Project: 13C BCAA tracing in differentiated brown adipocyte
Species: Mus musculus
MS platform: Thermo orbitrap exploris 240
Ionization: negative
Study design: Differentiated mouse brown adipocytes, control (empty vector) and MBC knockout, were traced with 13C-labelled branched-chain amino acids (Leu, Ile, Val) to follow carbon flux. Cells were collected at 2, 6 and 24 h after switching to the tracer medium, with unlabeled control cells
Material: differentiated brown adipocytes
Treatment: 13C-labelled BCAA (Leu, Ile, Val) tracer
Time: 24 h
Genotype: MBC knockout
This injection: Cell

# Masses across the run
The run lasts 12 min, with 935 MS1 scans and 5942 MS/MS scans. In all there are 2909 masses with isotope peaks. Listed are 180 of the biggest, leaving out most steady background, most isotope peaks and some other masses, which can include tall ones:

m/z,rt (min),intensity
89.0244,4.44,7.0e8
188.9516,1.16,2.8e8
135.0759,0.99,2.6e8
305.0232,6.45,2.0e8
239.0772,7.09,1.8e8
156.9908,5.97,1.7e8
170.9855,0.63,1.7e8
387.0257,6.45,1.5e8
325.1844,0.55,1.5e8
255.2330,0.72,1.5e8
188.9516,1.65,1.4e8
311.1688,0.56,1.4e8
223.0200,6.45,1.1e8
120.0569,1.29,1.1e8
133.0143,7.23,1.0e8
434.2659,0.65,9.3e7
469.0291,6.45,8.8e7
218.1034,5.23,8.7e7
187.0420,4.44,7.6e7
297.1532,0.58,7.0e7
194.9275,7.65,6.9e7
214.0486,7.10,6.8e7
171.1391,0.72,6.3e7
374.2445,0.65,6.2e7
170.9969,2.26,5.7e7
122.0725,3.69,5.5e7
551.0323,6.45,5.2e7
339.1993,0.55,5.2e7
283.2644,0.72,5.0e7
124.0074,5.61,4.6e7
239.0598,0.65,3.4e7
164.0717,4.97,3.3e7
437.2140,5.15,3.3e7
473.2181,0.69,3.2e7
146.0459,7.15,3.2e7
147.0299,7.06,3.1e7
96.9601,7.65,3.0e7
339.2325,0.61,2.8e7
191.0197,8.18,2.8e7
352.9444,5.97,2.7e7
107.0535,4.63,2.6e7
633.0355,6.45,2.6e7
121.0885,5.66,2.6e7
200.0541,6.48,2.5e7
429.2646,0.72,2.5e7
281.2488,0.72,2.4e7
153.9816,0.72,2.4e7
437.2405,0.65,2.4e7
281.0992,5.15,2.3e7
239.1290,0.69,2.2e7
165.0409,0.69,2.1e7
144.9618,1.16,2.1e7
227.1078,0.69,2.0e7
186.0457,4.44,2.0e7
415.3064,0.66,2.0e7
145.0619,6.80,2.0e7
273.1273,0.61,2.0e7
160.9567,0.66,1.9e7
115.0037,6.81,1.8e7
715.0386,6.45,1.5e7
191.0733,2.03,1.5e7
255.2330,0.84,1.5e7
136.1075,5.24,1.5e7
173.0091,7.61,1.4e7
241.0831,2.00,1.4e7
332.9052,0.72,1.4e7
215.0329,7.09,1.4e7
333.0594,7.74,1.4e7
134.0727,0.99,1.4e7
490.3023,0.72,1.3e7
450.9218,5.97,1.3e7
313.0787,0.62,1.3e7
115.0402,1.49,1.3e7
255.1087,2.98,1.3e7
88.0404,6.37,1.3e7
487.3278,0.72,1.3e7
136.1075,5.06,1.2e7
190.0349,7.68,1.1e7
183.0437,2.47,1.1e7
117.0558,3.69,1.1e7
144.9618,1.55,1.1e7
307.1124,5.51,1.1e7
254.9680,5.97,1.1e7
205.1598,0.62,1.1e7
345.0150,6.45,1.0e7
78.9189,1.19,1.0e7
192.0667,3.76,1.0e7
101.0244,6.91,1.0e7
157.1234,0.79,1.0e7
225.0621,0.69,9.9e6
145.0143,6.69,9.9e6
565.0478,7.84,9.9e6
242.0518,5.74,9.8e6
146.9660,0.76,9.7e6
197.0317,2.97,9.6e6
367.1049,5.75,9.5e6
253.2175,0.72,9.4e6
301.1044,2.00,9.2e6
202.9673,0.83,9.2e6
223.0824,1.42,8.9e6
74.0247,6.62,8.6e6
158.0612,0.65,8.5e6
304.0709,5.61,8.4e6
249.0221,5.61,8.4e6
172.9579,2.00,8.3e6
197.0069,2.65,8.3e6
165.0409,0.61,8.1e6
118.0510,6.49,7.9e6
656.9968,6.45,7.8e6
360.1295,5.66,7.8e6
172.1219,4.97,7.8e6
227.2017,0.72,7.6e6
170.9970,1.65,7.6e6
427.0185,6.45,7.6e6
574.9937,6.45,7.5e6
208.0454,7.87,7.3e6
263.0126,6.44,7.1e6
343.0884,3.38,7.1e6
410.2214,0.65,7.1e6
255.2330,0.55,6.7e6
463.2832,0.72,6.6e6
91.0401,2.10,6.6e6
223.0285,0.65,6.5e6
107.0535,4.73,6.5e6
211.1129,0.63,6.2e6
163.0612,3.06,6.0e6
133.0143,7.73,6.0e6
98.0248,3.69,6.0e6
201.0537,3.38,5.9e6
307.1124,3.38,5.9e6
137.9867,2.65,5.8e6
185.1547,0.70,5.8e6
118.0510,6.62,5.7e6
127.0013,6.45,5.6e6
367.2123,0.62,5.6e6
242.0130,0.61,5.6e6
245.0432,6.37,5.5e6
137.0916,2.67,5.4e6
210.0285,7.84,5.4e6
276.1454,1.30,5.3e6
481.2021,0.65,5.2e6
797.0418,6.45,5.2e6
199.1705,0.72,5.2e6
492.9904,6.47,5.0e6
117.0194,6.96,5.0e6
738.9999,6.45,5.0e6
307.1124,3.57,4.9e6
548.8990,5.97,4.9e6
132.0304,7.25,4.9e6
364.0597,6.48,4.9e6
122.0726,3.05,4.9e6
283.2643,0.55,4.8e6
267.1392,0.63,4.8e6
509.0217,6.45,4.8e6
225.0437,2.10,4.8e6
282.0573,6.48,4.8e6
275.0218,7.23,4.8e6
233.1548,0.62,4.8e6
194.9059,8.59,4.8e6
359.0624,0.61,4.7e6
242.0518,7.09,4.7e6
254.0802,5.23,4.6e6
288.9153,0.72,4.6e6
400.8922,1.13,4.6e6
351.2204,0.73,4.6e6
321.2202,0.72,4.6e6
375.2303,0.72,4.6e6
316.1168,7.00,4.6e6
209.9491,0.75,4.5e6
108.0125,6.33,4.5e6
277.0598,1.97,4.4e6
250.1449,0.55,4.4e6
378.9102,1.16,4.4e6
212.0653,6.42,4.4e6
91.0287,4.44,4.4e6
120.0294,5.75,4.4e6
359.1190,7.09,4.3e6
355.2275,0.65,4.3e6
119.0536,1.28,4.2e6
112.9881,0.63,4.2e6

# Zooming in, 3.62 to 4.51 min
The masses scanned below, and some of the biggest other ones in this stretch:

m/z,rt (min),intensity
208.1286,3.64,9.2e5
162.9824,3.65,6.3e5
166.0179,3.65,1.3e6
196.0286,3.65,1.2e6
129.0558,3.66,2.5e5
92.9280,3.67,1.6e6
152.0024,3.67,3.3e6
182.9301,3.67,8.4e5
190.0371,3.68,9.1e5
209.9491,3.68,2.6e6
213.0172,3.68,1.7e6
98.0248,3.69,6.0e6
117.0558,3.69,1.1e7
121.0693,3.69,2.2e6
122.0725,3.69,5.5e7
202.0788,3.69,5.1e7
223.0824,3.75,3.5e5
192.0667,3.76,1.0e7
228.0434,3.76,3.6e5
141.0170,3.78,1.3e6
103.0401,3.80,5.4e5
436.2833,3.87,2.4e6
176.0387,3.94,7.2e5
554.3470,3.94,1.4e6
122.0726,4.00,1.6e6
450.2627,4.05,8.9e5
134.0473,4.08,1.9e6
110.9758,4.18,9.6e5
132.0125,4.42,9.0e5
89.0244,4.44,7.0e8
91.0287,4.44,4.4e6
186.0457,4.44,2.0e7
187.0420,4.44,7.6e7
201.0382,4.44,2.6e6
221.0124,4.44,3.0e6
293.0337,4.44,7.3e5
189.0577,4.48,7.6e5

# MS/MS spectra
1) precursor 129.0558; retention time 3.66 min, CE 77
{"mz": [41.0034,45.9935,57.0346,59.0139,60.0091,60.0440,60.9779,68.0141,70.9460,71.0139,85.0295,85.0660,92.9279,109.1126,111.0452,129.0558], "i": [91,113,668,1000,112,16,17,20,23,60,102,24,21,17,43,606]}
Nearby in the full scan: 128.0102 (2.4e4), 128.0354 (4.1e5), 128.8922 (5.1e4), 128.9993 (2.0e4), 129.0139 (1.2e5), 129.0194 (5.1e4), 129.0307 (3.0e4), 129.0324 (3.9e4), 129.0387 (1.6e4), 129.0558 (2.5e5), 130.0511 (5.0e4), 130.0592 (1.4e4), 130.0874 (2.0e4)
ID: Ion C6H9O3-, likely [M-H]- of C6H10O3; structure open. Confidence 0.99.
Peak assignments: 41.0034 C2HO- loss of C4H8O2; 57.0346 C3H5O- loss of C3H4O2; 59.0139 C2H3O2- loss of C4H6O; 71.0139 C3H3O2- loss of C3H6O; 85.0295 C4H5O2- loss of C2H4O; 111.0452 C6H7O2- loss of H2O; 129.0558 precursor
Candidates for C6H10O3 [M-H]-, with the chance of each: 42% 4-Acetylbutyric acid, CC(=O)CCCC(=O)O; 6% 6-hydroxyhexane-2,4-dione, CC(=O)CC(=O)CCO; 4% 3-Oxobutyl acetate, CC(=O)CCOC(C)=O; 48% not listed

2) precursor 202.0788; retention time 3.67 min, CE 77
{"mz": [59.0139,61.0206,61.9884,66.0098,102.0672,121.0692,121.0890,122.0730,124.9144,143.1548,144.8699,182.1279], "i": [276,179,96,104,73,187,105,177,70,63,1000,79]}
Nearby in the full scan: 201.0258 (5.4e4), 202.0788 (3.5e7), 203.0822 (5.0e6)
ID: No confident formula. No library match.

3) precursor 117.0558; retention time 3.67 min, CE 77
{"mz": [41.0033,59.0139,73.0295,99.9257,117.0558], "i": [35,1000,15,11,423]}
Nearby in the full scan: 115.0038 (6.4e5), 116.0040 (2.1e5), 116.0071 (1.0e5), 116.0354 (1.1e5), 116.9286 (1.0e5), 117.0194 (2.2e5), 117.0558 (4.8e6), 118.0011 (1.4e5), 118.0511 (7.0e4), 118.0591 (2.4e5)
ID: Composition C5H9O3-; not identified further. Confidence 1.00.
Peak assignments: 59.0139 C2H3O2- loss of C3H6O; 117.0558 precursor

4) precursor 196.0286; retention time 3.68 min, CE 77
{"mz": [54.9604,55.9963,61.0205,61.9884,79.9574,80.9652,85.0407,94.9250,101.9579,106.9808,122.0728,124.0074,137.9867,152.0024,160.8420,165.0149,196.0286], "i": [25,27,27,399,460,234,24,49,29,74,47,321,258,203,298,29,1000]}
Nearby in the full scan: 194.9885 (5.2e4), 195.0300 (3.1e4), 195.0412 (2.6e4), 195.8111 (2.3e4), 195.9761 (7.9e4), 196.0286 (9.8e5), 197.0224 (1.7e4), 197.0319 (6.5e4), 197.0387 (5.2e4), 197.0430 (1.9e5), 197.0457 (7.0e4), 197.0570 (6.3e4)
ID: Composition C5H10NO5S-; not identified further. Confidence 0.95.
Peak assignments: 80.9652 HO3S-; 106.9808 C2H3O3S- loss of C3H7NO2; 124.0074 C2H6NO3S- loss of C3H4O2; 137.9867 C2H4NO4S- loss of C3H6O; 152.0024 C3H6NO4S- loss of C2H4O; 196.0286 precursor

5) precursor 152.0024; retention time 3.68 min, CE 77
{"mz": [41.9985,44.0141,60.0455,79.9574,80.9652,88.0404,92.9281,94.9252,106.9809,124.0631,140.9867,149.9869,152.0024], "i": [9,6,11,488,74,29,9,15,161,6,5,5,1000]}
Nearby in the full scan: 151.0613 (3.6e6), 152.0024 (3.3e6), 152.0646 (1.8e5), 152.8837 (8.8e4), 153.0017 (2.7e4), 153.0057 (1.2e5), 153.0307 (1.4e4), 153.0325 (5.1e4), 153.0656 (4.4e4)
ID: Composition C3H6NO4S-; not identified further. May be an in-source fragment. Confidence 1.00.
Peak assignments: 80.9652 HO3S- loss of C3H5NO; 88.0404 C3H6NO2- loss of O2S; 106.9809 C2H3O3S- loss of CH3NO; 152.0024 precursor

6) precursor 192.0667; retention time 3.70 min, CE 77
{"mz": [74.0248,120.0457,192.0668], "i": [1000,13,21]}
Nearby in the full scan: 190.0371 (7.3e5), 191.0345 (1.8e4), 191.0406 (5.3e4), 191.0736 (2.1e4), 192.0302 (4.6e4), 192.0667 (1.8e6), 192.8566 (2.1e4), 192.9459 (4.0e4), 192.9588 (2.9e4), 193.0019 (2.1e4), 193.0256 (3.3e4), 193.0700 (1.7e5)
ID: [M-H]- of C10H11NO3: Phenylacetylglycine, O=C(O)CNC(=O)Cc1ccccc1. Confidence 0.93.
Peak assignments: 74.0248 C2H4NO2- glycinate; 192.0668 precursor
Candidates for C10H11NO3 [M-H]-, with the chance of each: 93% Phenylacetylglycine, O=C(O)CNC(=O)Cc1ccccc1; 7% not listed

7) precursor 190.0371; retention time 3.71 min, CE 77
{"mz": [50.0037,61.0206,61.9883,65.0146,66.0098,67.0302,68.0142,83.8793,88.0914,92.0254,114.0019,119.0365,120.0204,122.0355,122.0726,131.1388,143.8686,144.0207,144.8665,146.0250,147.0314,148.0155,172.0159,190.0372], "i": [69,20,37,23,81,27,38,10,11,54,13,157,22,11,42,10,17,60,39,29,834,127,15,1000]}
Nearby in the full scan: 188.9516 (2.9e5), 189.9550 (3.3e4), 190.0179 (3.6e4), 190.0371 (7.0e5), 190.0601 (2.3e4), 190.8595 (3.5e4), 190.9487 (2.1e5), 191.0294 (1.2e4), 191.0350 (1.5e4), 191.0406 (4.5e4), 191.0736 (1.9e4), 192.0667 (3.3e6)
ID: Level 3: related to the [M-H]- ion of Pterin, N=c1nc(O)c2nccnc2[nH]1, with +CO (+27.9949 Da). Likely C7H5N5O2, observed as [M-H]-. The formula is firmer than the structure.
Peak assignments: 50.0037 C3N-; 65.0146 C3HN2-; 92.0254 C4H2N3- loss of C3H2N2O2; 119.0365 C5H3N4- loss of C2HNO2; 122.0355 C5H4N3O- loss of C2N2O; 190.0372 precursor

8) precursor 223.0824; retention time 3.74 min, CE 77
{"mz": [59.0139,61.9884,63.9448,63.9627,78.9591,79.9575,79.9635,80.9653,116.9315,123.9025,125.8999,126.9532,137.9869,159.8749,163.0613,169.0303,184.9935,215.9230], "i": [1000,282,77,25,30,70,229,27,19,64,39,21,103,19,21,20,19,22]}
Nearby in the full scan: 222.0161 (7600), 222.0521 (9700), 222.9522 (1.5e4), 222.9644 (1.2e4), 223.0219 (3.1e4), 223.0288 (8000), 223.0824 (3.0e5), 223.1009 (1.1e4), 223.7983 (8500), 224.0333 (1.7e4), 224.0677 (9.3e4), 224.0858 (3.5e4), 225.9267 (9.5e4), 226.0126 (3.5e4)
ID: Tentative composition C8H15O7-. Confidence 0.50.
Peak assignments: 59.0139 C2H3O2-

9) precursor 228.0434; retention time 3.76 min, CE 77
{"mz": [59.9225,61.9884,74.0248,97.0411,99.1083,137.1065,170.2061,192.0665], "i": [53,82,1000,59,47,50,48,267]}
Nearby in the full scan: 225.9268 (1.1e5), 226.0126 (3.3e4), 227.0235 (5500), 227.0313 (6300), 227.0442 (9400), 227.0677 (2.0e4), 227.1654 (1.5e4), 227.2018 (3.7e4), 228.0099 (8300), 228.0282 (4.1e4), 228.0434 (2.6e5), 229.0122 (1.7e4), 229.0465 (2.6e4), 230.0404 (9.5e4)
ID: Appears at about the same time as scan 6, and together they fit one molecule, C10H11NO3, as [M-H]- there and [M+Cl]- here. [M+Cl]- of C10H11NO3: Phenylacetylglycine, O=C(O)CNC(=O)Cc1ccccc1. Confidence 0.95. Class: Carboxylic acids and derivatives.
Peak assignments: 74.0248 C2H4NO2- glycinate; 192.0665 C10H10NO3- loss of HCl
Candidates for C10H11NO3 [M+Cl]-, with the chance of each: 95% Phenylacetylglycine, O=C(O)CNC(=O)Cc1ccccc1; 5% not listed

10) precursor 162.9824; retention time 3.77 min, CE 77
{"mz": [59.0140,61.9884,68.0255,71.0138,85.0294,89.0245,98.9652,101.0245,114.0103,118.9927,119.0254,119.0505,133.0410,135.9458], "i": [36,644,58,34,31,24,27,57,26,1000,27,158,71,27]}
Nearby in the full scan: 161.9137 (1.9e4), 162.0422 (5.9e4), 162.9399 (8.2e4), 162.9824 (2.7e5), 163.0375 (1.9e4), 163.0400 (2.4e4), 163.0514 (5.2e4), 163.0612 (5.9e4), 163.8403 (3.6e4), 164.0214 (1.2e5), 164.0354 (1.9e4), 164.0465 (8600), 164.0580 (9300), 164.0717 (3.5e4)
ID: Composition C3F5O2-; not identified further. This scan alone may not settle the call. Confidence 0.96.
Peak assignments: 118.9927 C2F5- loss of CO2

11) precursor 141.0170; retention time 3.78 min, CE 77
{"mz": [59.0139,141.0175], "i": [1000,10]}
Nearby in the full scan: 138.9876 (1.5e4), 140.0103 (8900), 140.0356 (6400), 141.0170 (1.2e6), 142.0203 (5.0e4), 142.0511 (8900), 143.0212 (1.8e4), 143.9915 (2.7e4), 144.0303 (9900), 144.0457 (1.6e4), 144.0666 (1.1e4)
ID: Tentative composition C4H6NaO4-. This ion alone may not settle the call. Confidence 0.89.
Peak assignments: 59.0139 C2H3O2- loss of C2H3NaO2; 141.0175 precursor

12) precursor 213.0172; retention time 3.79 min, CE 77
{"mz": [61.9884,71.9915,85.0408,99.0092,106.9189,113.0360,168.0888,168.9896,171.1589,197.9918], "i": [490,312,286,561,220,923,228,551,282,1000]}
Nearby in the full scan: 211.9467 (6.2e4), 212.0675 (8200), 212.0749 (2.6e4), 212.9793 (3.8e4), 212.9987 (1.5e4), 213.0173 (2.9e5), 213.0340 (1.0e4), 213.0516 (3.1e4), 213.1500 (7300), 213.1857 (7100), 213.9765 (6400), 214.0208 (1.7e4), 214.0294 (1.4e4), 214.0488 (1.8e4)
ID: Composition C6H10ClO6-; not identified further. This scan alone may not settle the call.

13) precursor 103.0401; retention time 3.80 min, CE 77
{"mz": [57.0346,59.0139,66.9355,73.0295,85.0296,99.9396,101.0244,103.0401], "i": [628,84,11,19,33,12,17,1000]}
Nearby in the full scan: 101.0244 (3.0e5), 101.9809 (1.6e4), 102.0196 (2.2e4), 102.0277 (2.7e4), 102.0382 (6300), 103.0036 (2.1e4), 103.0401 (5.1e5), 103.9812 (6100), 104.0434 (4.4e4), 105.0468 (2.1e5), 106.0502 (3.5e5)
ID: Composition C4H7O3-; not identified further. Confidence 1.00.
Peak assignments: 57.0346 C3H5O- loss of CH2O2; 59.0139 C2H3O2- loss of C2H4O; 85.0296 C4H5O2- loss of H2O; 103.0401 precursor

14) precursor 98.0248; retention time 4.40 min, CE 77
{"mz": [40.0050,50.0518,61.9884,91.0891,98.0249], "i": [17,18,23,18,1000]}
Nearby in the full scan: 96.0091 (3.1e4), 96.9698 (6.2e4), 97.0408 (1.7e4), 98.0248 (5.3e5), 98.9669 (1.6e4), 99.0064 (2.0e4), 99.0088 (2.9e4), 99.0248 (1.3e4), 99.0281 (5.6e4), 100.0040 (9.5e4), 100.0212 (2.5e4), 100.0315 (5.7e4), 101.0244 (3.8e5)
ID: Tentative composition C4H4NO2-.

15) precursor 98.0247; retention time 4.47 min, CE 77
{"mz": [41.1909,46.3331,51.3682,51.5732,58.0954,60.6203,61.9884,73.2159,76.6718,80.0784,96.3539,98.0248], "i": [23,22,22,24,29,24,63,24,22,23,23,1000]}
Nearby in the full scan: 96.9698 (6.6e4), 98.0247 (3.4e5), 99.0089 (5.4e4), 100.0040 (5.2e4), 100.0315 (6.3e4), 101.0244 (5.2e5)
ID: Composition C4H4NO2-; not identified further. This scan alone may not settle the call.

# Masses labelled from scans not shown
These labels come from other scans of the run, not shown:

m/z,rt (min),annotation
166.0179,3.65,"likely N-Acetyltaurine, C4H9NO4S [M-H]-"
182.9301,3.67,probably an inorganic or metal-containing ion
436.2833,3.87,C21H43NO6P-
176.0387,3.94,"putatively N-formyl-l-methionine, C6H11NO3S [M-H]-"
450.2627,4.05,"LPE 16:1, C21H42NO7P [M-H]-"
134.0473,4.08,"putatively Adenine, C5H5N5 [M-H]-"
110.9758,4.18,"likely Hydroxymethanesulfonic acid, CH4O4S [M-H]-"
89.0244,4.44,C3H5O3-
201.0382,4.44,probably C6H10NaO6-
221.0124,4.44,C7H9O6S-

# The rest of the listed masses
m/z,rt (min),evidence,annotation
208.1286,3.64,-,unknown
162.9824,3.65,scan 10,probably C3F5O2-
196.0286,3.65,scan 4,C5H10NO5S-
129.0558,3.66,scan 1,probably C6H10O3 [M-H]-
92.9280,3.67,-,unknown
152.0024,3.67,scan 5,C3H6NO4S-
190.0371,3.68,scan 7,probably C7H5N5O2 [M-H]-
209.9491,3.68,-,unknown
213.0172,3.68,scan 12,probably C6H10ClO6-
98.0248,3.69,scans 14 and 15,tentatively C4H4NO2-
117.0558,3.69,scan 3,C5H9O3-
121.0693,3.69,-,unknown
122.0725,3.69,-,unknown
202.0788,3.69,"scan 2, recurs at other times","unknown (perhaps background, or a peak's tail)"
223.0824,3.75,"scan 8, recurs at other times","tentatively C8H15O7- (perhaps background, or a peak's tail)"
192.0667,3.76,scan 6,"Phenylacetylglycine, C10H11NO3 [M-H]-"
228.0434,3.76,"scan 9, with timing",probably [M+Cl]- of the molecule that gives 192.0667 (Phenylacetylglycine)
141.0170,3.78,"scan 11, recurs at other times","tentatively C4H6NaO4- (perhaps background, or a peak's tail)"
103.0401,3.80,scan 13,C4H7O3-
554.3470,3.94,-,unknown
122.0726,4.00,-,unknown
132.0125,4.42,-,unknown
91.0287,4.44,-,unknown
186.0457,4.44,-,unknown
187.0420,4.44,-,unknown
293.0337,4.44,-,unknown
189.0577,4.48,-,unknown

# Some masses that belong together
- At 3.76 min, 2 masses probably come from one molecule, Phenylacetylglycine (C10H11NO3): 192.0667 [M-H]- and 228.0434 [M+Cl]-.